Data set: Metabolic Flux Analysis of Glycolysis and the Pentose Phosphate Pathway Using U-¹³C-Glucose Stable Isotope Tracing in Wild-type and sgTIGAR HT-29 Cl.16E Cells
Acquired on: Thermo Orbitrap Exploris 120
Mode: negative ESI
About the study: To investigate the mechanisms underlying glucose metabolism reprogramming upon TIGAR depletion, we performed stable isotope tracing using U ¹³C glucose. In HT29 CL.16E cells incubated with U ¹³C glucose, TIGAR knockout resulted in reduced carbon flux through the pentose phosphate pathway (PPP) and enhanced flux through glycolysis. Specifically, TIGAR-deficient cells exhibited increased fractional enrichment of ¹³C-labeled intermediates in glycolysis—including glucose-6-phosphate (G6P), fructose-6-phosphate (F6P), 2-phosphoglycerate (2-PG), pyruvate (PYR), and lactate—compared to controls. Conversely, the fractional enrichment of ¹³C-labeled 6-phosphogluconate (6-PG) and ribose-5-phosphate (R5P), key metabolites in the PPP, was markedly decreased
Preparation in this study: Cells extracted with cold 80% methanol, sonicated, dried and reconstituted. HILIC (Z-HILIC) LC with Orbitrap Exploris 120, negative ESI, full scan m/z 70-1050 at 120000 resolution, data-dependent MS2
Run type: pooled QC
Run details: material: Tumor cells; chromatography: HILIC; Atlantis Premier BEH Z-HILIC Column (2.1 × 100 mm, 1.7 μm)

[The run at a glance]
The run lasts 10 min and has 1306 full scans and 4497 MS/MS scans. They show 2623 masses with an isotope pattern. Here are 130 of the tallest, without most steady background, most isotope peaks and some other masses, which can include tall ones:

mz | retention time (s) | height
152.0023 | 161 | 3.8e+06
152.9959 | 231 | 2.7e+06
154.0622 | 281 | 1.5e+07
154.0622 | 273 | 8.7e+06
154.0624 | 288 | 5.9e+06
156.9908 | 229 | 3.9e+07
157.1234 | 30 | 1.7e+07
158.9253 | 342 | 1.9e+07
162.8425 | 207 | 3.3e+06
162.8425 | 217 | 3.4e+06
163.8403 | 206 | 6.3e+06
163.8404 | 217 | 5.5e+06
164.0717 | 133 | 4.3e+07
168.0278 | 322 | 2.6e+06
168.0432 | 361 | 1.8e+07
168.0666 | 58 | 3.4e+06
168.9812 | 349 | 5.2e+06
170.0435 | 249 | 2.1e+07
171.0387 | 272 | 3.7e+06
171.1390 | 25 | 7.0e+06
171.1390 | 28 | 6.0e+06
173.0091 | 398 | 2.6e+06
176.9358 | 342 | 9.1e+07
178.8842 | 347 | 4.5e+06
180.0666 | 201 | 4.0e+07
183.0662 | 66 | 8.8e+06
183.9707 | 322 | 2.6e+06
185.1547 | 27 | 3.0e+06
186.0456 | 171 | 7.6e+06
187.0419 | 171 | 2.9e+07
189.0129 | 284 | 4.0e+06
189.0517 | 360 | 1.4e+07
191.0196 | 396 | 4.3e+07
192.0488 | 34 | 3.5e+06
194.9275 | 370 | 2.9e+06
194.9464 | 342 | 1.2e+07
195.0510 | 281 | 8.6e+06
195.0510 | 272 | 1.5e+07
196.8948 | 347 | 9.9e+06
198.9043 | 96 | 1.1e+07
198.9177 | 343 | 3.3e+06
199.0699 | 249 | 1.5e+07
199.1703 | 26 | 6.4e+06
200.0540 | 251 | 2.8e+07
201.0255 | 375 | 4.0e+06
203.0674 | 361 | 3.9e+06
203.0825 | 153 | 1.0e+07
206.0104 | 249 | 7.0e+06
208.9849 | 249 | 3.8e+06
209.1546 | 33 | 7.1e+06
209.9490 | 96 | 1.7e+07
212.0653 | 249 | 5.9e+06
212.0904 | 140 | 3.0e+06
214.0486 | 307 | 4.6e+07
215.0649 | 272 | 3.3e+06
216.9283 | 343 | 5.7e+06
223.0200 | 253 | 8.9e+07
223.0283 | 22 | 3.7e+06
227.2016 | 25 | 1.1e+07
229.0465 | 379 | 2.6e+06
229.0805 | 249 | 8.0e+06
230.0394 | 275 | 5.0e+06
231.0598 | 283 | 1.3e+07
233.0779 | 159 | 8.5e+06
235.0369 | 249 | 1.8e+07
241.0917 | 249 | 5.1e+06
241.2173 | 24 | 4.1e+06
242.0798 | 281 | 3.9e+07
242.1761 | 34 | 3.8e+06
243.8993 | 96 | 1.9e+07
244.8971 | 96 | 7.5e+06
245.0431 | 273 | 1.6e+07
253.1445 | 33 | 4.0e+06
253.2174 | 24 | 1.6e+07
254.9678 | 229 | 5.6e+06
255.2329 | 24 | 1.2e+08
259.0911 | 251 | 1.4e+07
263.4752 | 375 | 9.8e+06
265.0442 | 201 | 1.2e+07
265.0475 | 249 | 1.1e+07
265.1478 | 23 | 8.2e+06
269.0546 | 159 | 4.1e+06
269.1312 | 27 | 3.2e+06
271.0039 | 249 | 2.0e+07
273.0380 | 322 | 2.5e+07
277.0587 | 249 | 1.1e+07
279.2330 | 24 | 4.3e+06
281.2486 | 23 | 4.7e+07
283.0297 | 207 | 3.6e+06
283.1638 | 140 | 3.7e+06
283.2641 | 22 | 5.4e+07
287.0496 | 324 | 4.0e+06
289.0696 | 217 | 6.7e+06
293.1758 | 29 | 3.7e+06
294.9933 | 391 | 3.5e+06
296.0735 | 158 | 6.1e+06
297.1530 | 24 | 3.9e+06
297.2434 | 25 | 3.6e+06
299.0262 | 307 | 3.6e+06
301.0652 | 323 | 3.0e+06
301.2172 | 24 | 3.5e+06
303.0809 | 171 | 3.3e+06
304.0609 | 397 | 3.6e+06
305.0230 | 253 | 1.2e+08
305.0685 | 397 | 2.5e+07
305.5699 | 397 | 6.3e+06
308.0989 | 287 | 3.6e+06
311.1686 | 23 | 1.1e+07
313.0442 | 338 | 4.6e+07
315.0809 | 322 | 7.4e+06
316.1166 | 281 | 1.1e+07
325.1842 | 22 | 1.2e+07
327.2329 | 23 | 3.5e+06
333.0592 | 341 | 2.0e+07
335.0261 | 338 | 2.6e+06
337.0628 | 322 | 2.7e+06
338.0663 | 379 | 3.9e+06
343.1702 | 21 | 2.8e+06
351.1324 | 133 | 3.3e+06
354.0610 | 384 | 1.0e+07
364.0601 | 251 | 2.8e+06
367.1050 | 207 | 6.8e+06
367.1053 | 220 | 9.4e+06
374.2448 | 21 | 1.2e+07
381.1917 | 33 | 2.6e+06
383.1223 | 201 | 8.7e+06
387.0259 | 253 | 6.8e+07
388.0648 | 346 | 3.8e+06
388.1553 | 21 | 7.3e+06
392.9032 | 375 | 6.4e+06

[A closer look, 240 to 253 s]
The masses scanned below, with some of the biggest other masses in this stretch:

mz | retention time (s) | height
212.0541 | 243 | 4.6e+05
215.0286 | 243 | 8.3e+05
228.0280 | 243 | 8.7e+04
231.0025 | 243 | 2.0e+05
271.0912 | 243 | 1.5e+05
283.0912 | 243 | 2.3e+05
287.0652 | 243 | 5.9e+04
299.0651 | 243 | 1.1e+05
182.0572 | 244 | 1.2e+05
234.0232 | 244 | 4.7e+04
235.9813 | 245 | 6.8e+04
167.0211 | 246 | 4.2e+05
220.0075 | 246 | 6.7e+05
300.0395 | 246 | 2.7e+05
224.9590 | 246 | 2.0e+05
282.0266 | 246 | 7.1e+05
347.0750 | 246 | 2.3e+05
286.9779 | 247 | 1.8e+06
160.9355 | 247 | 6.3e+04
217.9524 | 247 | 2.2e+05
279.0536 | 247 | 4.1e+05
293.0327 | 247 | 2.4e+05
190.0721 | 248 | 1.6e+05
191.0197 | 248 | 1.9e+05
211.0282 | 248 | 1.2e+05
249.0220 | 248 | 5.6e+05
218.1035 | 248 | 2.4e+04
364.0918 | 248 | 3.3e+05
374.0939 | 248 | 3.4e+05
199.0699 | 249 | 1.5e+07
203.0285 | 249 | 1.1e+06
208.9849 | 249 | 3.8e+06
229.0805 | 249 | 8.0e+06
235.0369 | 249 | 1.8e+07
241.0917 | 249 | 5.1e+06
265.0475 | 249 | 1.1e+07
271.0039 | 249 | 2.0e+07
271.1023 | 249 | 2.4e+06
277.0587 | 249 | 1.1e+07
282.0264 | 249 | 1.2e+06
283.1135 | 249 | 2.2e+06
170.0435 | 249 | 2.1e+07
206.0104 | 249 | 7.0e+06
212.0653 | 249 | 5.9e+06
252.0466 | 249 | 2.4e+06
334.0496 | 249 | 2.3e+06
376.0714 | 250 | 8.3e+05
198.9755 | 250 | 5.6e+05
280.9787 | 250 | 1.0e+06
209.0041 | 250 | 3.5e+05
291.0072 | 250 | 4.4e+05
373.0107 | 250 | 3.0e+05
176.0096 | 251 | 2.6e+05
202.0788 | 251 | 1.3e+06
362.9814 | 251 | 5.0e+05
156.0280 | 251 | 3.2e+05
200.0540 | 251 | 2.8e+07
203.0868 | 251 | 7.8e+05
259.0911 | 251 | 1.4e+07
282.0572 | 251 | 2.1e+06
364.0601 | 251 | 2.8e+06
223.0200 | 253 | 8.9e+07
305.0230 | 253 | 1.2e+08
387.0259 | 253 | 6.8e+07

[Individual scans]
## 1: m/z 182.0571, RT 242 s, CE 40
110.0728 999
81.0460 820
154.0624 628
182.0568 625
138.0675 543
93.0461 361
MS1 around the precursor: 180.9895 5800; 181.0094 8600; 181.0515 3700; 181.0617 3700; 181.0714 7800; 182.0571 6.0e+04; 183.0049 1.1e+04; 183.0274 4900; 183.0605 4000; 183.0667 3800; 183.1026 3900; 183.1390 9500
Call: Losses from the precursor: CO to 154.0624, CO2 to 138.0675. Likely 2-formamido-3-(1H-imidazol-5-yl)propanoic acid, O=CNC(Cc1cnc[nH]1)C(=O)O (C7H9N3O3, [M-H]-). Class: Carboxylic acids and derivatives.
Possible structures for C7H9N3O3 [M-H]- (probability):
2-formamido-3-(1H-imidazol-5-yl)propanoic acid, O=CNC(Cc1cnc[nH]1)C(=O)O, p=0.72
not listed, p=0.28

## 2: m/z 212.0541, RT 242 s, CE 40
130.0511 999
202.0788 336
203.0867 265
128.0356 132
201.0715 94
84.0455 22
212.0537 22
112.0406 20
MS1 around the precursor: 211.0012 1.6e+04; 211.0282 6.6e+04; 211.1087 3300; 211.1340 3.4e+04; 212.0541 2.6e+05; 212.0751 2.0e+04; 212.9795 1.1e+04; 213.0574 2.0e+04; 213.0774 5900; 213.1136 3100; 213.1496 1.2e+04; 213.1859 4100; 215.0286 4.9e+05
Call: By mass alone: 130.0511 C5H8NO3-, 128.0356 C5H6NO3-. No confident formula. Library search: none.

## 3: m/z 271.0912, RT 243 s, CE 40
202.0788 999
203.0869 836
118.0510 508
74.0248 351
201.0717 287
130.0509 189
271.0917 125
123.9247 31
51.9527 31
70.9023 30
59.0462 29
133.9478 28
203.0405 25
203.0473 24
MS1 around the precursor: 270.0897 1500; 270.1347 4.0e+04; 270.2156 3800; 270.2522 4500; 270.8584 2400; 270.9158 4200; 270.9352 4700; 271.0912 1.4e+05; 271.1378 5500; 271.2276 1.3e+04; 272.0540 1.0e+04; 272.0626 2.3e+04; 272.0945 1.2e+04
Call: By mass alone: 130.0509 C5H8NO3-, 118.0510 C4H8NO3-, 74.0248 C2H4NO2-. No confident formula. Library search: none.

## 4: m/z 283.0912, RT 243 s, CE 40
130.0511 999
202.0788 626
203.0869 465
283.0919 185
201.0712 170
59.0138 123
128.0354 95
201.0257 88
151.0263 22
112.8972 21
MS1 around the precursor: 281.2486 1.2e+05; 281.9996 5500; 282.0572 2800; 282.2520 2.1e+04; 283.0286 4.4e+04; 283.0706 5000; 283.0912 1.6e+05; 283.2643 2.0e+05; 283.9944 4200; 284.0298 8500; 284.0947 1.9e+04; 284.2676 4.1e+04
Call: By mass alone: 130.0511 C5H8NO3-, 128.0354 C5H6NO3-, 59.0138 C2H3O2-. No confident formula. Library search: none. The spectrum may be mixed.

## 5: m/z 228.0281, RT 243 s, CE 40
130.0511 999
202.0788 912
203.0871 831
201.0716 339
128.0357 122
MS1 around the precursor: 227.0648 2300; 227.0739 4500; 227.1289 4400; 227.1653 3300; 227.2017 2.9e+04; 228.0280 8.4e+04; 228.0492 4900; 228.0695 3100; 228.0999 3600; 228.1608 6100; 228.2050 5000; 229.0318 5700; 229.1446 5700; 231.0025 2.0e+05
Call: Losses from the precursor: H3PO4 to 130.0511. By mass alone: 130.0511 C5H8NO3-, 128.0357 C5H6NO3-. No confident formula. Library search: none.

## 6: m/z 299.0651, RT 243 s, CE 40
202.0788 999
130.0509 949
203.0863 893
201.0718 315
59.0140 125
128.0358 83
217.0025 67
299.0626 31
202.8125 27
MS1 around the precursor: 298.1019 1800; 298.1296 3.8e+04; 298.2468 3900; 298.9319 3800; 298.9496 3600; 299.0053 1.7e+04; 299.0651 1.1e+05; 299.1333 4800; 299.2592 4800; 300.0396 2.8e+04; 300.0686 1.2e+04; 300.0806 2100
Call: By mass alone: 130.0509 C5H8NO3-, 128.0358 C5H6NO3-, 59.0140 C2H3O2-. No confident formula. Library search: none.

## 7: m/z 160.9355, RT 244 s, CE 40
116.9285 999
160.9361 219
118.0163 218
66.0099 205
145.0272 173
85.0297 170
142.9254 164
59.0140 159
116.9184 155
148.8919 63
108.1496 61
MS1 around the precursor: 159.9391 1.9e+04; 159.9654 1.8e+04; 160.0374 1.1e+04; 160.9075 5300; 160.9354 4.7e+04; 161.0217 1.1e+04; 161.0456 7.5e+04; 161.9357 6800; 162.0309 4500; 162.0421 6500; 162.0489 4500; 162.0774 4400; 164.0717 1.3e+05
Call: Reads as inorganic or metal-containing ion. The spectrum may be mixed.

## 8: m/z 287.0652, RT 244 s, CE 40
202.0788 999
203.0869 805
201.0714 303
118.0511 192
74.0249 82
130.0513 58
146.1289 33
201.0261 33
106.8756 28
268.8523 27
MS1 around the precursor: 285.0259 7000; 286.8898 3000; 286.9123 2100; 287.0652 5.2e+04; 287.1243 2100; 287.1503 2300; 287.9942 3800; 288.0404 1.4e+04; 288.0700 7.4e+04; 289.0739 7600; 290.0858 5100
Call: By mass alone: 130.0513 C5H8NO3-, 118.0511 C4H8NO3-, 74.0249 C2H4NO2-. No confident formula. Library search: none.

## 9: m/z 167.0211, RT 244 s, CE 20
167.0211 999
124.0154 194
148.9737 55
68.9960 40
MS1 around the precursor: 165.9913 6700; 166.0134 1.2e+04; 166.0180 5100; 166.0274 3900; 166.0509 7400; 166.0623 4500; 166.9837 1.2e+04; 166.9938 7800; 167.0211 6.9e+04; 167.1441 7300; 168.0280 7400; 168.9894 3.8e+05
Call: Likely formula C5H4N4O3 ([M-H]-, ion C5H3N4O3-).
Possible structures for C5H4N4O3 [M-H]- (probability):
Uric acid, O=c1[nH]c(=O)c2[nH]c(O)nc2[nH]1, p=0.21
3-oxido-3,9-dihydropurin-3-ium-2,6-dione, O=C1NC(=O)[NH+]([O-])c2[nH]cnc21, p=0.05
not listed, p=0.74

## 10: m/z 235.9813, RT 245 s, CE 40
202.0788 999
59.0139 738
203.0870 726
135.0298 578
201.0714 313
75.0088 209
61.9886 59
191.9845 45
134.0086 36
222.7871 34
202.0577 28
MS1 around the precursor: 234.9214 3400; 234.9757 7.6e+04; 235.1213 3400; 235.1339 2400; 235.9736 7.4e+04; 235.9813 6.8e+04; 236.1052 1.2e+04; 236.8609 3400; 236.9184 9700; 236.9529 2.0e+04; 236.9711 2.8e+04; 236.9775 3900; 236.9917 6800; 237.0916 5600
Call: No confident formula. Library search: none. The spectrum may be mixed.

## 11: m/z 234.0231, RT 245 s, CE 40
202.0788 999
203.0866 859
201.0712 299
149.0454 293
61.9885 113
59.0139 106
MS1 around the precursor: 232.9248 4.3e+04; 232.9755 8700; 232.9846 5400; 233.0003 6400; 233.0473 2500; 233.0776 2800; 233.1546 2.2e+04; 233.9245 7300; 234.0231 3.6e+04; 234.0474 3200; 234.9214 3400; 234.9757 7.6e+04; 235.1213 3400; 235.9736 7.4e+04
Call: No confident formula. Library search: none.

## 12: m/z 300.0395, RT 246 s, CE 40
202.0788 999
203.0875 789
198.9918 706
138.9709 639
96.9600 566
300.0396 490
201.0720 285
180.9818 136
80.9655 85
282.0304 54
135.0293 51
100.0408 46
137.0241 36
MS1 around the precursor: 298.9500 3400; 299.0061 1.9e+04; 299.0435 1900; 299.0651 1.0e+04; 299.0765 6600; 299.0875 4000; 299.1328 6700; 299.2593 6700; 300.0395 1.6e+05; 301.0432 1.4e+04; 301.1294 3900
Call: Losses from the precursor: C8H13NO5 to 96.9600. Likely formula C8H15NO9S ([M-H]-, ion C8H14NO9S-).

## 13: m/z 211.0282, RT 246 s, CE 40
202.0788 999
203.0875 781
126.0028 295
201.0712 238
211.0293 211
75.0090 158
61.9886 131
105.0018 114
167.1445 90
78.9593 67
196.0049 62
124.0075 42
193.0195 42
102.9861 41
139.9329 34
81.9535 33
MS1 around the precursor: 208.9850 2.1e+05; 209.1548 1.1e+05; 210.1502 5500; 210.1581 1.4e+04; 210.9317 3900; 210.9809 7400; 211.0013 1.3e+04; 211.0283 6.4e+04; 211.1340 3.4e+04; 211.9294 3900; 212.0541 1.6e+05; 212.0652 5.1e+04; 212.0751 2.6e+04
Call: By mass alone: 75.0090 C2H3O3-. No confident formula. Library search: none. The spectrum may be mixed.

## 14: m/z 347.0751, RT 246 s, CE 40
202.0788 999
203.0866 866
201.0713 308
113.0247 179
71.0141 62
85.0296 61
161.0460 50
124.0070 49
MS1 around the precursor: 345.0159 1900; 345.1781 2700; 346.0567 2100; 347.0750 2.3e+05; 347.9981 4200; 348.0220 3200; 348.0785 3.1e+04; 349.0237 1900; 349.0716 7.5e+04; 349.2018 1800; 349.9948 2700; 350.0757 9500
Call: By mass alone: 113.0247 C5H5O3-, 85.0296 C4H5O2-, 71.0141 C3H3O2-. Formula candidates: C21H15O3S-, score 0.19. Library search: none.

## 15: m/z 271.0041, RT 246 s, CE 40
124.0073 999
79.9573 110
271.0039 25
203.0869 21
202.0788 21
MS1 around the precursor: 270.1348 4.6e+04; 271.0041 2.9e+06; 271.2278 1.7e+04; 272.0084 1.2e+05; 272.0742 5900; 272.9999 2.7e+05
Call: The ion is C4H12N2NaO6S2-. Another ion of the same compound would help confirm this.

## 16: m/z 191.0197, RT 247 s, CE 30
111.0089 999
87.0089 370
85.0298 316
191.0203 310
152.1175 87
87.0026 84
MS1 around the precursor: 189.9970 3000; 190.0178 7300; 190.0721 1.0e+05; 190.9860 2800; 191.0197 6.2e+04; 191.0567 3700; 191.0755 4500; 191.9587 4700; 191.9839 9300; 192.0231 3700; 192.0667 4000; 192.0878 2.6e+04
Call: Tentatively Citric acid, O=C(O)CC(O)(CC(=O)O)C(=O)O or a related isomer (C6H8O7, [M-H]-). Class: Carboxylic acids and derivatives.
Possible structures for C6H8O7 [M-H]- (probability):
Citric acid, O=C(O)CC(O)(CC(=O)O)C(=O)O, p=0.43
not listed, p=0.57

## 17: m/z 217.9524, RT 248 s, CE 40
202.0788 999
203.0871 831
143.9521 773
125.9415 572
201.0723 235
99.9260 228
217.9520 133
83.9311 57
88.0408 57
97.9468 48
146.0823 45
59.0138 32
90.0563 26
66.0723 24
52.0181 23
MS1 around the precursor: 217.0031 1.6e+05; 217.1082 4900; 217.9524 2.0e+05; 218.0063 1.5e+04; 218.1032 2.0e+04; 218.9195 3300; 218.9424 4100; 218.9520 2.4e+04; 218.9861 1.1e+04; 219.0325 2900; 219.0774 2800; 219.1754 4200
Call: Losses from the precursor: C2H2O3 to 143.9521. No confident formula. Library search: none.

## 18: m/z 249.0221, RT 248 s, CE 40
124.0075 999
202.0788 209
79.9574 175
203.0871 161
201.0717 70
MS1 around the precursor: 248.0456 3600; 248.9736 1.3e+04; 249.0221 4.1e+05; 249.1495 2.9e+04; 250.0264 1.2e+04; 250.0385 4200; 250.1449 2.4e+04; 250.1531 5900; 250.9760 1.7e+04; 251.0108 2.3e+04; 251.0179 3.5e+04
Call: The ion is C4H13N2O6S2-.

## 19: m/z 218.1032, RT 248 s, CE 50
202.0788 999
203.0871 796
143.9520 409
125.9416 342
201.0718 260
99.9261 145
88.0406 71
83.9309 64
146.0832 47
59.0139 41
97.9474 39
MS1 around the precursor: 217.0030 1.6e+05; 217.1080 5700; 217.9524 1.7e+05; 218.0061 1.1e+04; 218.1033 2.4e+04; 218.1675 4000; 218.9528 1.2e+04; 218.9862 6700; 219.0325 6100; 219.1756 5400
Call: Best ion formula, uncertain: C9H16NO5-. This spectrum alone may not be enough to confirm it. Much of the strong signal is not assigned to this ion. The spectrum may be mixed.

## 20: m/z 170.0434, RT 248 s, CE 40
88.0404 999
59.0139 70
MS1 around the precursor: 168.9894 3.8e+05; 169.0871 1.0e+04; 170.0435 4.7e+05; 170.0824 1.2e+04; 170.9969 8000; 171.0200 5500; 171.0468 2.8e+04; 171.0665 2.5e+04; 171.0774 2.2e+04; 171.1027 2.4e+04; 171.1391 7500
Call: Likely 3-aminoisobutanoic acid, CC(CN)C(=O)O (C4H9NO2, [M-H+HCOONa]-). Another ion of the same compound would help confirm this.

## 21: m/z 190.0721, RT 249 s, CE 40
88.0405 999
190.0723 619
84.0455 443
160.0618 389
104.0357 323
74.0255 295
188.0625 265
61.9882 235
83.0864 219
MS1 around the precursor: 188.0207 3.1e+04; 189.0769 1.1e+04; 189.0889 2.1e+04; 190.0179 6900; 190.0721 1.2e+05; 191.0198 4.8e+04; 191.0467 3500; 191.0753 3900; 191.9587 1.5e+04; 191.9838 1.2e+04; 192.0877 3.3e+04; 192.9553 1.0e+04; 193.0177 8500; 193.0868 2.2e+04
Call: The ion is C7H12NO5-. Class: Carboxylic acids and derivatives.

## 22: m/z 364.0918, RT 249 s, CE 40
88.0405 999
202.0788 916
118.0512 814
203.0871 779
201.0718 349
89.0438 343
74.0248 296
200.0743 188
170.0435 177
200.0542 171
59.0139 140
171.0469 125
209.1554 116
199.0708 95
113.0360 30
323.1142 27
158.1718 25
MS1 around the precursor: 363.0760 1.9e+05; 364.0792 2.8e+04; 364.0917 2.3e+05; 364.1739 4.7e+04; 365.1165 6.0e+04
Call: By mass alone: 118.0512 C4H8NO3-, 88.0405 C3H6NO2-, 74.0248 C2H4NO2-, 59.0139 C2H3O2-. No confident formula. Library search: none.

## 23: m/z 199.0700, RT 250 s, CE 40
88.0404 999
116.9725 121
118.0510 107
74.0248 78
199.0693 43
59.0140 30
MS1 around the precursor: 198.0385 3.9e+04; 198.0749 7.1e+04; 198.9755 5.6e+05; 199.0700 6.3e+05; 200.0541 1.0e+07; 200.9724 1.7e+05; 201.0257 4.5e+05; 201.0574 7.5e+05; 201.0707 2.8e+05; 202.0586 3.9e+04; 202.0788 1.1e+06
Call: By mass alone: 118.0510 C4H8NO3-, 88.0404 C3H6NO2-, 74.0248 C2H4NO2-. No confident formula. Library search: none.

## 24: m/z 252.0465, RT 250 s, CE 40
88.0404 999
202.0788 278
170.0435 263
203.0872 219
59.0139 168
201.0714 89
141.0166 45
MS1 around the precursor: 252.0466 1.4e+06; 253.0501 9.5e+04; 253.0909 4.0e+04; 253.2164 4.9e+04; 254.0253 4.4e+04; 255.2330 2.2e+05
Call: By mass alone: 59.0139 C2H3O2-. No confident formula. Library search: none.

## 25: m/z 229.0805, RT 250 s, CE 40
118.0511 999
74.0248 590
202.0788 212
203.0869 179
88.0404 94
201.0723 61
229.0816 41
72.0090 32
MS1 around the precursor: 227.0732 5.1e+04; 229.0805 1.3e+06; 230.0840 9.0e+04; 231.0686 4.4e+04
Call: By mass alone: 118.0511 C4H8NO3-, 88.0404 C3H6NO2-, 74.0248 C2H4NO2-. No confident formula. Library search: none.

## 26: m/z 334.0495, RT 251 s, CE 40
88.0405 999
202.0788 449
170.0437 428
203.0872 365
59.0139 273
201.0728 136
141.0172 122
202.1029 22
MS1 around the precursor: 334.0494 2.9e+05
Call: By mass alone: 88.0405 C3H6NO2-, 59.0139 C2H3O2-. No confident formula. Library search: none.

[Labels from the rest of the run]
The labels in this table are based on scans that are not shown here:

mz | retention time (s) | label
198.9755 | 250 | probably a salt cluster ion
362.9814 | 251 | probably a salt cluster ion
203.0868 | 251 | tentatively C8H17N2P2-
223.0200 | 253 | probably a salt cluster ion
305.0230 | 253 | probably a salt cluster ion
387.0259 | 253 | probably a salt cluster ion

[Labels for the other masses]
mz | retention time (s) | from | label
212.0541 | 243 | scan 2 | unassigned
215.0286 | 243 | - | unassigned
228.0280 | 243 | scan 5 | unassigned
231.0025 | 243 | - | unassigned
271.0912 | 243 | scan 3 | unassigned
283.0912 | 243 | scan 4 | unassigned
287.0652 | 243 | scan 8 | unassigned
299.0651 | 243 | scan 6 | unassigned
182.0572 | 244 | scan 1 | likely 2-formamido-3-(1H-imidazol-5-yl)propanoic acid, C7H9N3O3 [M-H]-
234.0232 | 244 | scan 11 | unassigned
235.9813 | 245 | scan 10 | unassigned
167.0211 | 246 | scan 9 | probably C5H4N4O3 [M-H]-
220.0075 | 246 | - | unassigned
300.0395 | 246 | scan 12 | probably C8H15NO9S [M-H]-
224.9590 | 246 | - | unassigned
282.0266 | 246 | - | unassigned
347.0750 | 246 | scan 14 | unassigned
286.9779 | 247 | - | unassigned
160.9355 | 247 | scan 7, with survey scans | probably an isotope peak of 158.9392
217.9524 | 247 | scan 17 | unassigned
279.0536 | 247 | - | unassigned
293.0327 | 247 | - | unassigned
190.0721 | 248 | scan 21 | C7H12NO5-
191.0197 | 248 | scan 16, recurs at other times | tentatively Citric acid or an isomer, C6H8O7 [M-H]- (perhaps background, or a peak's tail)
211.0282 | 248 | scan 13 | unassigned
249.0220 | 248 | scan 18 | C4H13N2O6S2-
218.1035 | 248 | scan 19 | tentatively C9H16NO5- (the spectrum may be mixed)
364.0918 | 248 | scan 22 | unassigned
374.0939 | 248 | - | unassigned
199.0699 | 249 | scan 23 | unassigned
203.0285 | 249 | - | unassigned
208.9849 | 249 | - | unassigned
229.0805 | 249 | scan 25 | unassigned
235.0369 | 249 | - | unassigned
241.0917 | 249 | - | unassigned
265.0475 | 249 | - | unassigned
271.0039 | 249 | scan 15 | probably C4H12N2NaO6S2-
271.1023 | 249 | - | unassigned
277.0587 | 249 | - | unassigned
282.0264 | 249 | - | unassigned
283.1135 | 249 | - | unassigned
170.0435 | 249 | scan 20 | likely 3-aminoisobutanoic acid, C4H9NO2 [M-H+HCOONa]-
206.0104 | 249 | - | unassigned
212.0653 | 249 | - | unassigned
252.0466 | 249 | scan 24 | unassigned
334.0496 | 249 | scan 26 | unassigned
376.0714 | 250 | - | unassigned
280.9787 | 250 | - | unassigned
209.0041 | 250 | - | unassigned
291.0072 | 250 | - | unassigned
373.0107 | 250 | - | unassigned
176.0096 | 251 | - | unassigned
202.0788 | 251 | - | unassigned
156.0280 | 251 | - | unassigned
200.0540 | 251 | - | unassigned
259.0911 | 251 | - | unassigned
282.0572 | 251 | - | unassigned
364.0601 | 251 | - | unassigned